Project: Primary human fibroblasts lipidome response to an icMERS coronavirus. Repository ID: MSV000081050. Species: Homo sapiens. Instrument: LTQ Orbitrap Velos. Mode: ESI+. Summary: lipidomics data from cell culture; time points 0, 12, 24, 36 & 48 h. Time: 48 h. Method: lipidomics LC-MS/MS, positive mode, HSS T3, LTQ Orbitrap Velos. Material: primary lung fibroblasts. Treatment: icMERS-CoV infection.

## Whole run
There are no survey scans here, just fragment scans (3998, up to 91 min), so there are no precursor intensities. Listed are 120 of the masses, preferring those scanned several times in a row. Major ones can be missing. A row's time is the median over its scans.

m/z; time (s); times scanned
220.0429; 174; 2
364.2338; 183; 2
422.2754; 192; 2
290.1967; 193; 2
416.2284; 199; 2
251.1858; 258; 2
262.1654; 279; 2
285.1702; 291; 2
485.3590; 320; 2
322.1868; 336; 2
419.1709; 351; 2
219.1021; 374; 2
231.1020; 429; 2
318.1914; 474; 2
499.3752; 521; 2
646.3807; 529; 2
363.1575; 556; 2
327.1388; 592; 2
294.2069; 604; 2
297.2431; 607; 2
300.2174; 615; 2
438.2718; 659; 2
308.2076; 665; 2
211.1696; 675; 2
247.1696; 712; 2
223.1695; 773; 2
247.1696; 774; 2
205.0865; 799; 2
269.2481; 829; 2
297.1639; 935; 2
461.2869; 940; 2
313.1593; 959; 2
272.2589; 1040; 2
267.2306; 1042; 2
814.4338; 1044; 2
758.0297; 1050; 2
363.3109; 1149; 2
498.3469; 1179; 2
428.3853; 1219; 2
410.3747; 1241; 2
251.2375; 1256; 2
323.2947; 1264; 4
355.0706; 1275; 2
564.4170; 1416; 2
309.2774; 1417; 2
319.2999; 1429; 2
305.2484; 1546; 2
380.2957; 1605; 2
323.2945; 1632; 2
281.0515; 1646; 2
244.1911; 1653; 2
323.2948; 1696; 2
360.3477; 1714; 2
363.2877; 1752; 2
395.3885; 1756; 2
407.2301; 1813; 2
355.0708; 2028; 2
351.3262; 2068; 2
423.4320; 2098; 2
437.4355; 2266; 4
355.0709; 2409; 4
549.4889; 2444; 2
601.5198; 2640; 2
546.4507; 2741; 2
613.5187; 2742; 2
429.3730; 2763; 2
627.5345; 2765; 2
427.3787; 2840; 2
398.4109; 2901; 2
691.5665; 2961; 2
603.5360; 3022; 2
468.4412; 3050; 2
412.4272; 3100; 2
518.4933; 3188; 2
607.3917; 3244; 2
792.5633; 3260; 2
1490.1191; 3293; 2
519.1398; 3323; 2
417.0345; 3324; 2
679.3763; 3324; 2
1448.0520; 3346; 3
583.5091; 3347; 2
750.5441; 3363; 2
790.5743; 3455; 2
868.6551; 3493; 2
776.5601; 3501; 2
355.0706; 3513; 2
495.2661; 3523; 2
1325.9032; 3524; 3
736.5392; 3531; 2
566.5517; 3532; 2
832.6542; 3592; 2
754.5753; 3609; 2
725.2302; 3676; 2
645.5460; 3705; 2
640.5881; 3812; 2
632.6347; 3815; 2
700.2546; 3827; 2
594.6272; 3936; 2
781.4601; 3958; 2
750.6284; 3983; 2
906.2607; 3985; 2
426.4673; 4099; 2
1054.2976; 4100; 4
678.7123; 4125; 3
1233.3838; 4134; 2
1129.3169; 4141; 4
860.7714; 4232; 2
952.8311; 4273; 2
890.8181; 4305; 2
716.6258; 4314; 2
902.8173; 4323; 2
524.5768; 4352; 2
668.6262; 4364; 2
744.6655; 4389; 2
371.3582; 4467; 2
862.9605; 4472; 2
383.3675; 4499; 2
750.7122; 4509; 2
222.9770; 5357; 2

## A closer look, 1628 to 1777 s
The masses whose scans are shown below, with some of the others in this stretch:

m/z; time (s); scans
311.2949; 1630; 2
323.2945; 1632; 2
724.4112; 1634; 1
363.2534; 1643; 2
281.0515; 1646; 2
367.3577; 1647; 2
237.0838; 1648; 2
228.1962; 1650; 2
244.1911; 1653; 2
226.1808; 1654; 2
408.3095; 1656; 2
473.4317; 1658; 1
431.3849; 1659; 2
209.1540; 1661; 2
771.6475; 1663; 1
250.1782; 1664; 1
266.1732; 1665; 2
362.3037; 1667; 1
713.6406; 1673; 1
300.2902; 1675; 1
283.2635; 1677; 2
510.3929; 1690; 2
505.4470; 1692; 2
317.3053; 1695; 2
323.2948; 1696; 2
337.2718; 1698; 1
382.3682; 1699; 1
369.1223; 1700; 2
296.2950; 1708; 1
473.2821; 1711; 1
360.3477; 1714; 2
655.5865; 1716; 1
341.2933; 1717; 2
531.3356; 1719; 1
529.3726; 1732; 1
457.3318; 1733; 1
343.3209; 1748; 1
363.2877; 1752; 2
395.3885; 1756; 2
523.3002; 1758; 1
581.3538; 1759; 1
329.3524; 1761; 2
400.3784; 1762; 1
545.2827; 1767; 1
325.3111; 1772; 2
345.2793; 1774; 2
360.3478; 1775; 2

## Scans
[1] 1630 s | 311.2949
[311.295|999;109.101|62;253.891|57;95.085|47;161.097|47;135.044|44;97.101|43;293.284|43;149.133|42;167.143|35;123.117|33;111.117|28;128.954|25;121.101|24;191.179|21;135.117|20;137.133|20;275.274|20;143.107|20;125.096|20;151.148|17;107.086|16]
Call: Ion formula probably C20H39O2+. (p = 0.89).
Fragment ions:
311.295 C20H39O2+ (precursor)
293.284 C20H37O+ loss of H2O
275.274 C20H35+ loss of 2 H2O
167.143 C11H19O+
151.148 C11H19+
149.133 C11H17+
143.107 C8H15O2+
137.133 C10H17+
135.117 C10H15+
125.096 C8H13O+
123.117 C9H15+
121.101 C9H13+
111.117 C8H15+
109.101 C8H13+
107.086 C8H11+
97.101 C7H13+
95.085 C7H11+

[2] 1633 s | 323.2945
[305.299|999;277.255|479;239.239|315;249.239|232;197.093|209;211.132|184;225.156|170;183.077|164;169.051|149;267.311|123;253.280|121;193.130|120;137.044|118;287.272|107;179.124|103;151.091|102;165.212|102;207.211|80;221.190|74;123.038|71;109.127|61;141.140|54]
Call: The ion is C21H39O2+. This scan alone may not settle the call. Some main peaks are unassigned, so the spectrum may be mixed.

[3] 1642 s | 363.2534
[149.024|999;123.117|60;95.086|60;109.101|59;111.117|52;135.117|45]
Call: [M+H]+ of C22H34O4; a weak lead is Diheptyl phthalate, CCCCCCCOC(=O)c1ccccc1C(=O)OCCCCCCC or something close to it. (p = 0.52).
Fragment ions:
149.024 C8H5O3+
135.117 C10H15+
123.117 C9H15+
111.117 C8H15+
109.101 C8H13+
95.086 C7H11+

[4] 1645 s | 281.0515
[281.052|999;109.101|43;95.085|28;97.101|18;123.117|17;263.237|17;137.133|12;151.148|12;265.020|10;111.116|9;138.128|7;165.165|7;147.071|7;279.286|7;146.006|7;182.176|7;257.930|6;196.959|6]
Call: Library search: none. No formula scored well.

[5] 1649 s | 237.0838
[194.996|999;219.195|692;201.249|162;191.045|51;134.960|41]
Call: Reads as inorganic or metal-containing ion. This scan alone may not settle the call. (p = 0.91)

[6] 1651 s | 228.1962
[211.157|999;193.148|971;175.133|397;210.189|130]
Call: Ion formula probably C13H26NO2+. This scan alone may not settle the call. Some main peaks are unassigned, so the spectrum may be mixed.

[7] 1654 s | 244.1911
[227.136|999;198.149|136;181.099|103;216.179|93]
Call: The ion is C13H26NO3+. This scan alone may not settle the call. Some main peaks are unassigned, so the spectrum may be mixed.

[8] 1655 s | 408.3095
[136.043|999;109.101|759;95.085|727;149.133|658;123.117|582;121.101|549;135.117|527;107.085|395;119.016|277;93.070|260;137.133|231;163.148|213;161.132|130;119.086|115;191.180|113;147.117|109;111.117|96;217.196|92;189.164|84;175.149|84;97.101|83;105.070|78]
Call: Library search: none. No formula scored well. Fragments with one fitting formula: 163.148 C12H19+, 161.132 C12H17+, 149.133 C11H17+, 147.117 C11H15+, 137.133 C10H17+, 135.117 C10H15+, 123.117 C9H15+, 121.101 C9H13+, 119.086 C9H11+, 111.117 C8H15+, 109.101 C8H13+, 107.085 C8H11+, 105.070 C8H9+, 97.101 C7H13+, 95.085 C7H11+, 93.070 C7H9+.

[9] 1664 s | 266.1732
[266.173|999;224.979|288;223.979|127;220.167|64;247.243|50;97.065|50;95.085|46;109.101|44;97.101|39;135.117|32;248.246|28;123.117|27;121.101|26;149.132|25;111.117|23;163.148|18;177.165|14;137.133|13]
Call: Ion formula probably C13H25NNaO3+. This ion alone may not settle the call.

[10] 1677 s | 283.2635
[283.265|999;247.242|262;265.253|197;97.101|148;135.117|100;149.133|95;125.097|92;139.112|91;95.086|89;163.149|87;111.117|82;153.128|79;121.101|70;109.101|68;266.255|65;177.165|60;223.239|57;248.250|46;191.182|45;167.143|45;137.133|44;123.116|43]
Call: Tentatively the lipid FA 18:1 (C18H34O2, [M+H]+). (p = 0.53).
Fragment ions:
283.265 C18H35O2+ (precursor)
265.253 C18H33O+ loss of H2O
247.242 C18H31+ loss of 2 H2O
167.143 C11H19O+
153.128 C10H17O+
149.133 C11H17+
139.112 C9H15O+
137.133 C10H17+
135.117 C10H15+
125.097 C8H13O+
123.116 C9H15+
121.101 C9H13+
111.117 C8H15+
109.101 C8H13+
97.101 C7H13+
95.086 C7H11+

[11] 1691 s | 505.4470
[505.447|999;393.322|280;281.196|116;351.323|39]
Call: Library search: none. Tentative formulas, best first: C29H61O6+, score 0.70. The first would be C29H60O6 as [M+H]+. Assuming C29H61O6+: assigned ions: 393.322 C21H45O6+, 281.196 C13H29O6+.

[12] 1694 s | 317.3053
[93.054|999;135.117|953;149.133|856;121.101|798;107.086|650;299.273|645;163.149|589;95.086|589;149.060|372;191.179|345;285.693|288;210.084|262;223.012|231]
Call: Tentatively the lipid MG O-16:0 (C19H40O3, [M+H]+). (p = 0.60).
Fragment ions:
163.149 C12H19+
149.133 C11H17+
135.117 C10H15+
121.101 C9H13+
107.086 C8H11+
95.086 C7H11+
93.054 C3H9O3+

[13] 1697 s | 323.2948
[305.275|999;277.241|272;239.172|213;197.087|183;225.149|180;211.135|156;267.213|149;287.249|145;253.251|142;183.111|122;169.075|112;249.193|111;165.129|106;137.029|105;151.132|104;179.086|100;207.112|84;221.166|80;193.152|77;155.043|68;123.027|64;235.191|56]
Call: The ion is C21H39O2+. This scan alone may not settle the call. Some main peaks are unassigned, so the spectrum may be mixed.

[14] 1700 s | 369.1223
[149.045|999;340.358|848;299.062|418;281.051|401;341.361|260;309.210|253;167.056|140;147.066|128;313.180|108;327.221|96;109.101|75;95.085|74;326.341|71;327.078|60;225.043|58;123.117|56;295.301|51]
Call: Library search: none. No formula scored well. Fragments with one fitting formula: 123.117 C9H15+, 109.101 C8H13+, 95.085 C7H11+.

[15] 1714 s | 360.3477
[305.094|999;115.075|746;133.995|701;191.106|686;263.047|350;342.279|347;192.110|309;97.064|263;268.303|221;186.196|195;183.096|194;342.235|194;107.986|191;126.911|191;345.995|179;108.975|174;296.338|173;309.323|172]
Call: Ion formula probably C21H46NO3+. This scan alone may not settle the call.

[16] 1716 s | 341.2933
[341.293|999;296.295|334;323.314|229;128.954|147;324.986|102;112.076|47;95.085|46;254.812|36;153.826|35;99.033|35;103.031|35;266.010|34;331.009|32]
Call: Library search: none. No formula scored well. Fragments with one fitting formula: 112.076 C6H10NO+, 95.085 C7H11+.

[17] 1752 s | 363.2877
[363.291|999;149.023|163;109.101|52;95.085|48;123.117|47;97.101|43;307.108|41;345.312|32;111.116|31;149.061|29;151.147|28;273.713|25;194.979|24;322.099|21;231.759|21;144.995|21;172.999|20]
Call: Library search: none. No formula scored well. Fragments with one fitting formula: 123.117 C9H15+, 109.101 C8H13+, 97.101 C7H13+, 95.085 C7H11+.

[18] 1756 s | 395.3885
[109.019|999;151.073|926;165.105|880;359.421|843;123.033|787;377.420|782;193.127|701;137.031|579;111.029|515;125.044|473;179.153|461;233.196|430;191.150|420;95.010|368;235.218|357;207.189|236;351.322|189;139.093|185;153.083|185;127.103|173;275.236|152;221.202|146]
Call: The ion is C26H51O2+. This scan alone may not settle the call. Some main peaks are unassigned, so the spectrum may be mixed.

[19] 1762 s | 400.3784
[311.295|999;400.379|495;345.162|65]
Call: The ion is C24H50NO3+. (p = 0.97).
Fragment ions:
400.379 C24H50NO3+ (precursor)
311.295 C20H39O2+ loss of C4H11NO

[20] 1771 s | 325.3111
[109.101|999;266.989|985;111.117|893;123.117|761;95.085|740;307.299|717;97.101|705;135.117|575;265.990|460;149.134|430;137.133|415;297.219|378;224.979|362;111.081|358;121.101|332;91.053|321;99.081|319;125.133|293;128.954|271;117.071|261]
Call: C21H41O2+; most likely C21H40O2 as [M+H]+. No structure assigned. (p = 0.71).
Fragment ions:
307.299 C21H39O+ loss of H2O
137.133 C10H17+
135.117 C10H15+
125.133 C9H17+
123.117 C9H15+
121.101 C9H13+
111.117 C8H15+
111.081 C7H11O+
109.101 C8H13+
99.081 C6H11O+
97.101 C7H13+
95.085 C7H11+
91.053 C7H7+

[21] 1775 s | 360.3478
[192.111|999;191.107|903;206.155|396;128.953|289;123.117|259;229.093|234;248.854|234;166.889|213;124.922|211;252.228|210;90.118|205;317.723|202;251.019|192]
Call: Ion formula probably C21H46NO3+. This scan alone may not settle the call.

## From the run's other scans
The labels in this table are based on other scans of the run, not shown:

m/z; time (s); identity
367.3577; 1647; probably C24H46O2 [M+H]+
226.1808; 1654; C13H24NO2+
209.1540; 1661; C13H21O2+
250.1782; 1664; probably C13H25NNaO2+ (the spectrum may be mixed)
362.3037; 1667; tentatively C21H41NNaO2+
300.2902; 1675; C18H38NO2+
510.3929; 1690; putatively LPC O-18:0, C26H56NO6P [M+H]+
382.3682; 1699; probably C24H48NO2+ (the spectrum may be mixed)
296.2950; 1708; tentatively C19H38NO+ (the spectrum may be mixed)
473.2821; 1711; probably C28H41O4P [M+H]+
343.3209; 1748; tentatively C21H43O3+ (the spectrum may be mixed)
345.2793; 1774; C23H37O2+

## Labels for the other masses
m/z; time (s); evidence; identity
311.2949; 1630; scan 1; tentatively C20H39O2+
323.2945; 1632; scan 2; probably C21H39O2+ (the spectrum may be mixed)
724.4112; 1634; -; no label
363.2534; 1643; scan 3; tentatively Diheptyl phthalate or an isomer, C22H34O4 [M+H]+, usually a lab contaminant
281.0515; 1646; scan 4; no label
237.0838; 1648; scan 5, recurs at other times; probably an inorganic or metal-containing ion (perhaps background, or a peak's tail)
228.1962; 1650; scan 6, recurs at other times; tentatively C13H26NO2+ (the spectrum may be mixed) (perhaps background, or a peak's tail)
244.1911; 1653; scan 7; probably C13H26NO3+ (the spectrum may be mixed)
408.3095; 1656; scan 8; no label
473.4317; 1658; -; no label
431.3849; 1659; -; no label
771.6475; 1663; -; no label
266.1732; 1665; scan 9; tentatively C13H25NNaO3+
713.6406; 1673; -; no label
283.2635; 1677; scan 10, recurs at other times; tentatively FA 18:1, C18H34O2 [M+H]+ (perhaps background, or a peak's tail)
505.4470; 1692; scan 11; no label
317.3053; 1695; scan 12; tentatively MG O-16:0, C19H40O3 [M+H]+
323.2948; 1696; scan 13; probably C21H39O2+ (the spectrum may be mixed)
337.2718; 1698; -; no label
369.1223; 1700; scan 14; no label
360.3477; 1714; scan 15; tentatively C21H46NO3+
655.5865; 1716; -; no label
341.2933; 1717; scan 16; no label
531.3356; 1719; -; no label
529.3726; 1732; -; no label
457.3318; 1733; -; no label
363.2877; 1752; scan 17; no label
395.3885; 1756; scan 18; probably C26H51O2+ (the spectrum may be mixed)
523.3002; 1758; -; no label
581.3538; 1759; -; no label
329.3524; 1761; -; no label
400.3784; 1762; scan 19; C24H50NO3+
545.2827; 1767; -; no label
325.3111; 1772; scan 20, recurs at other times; probably C21H40O2 [M+H]+ (perhaps background, or a peak's tail)
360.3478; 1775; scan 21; tentatively C21H46NO3+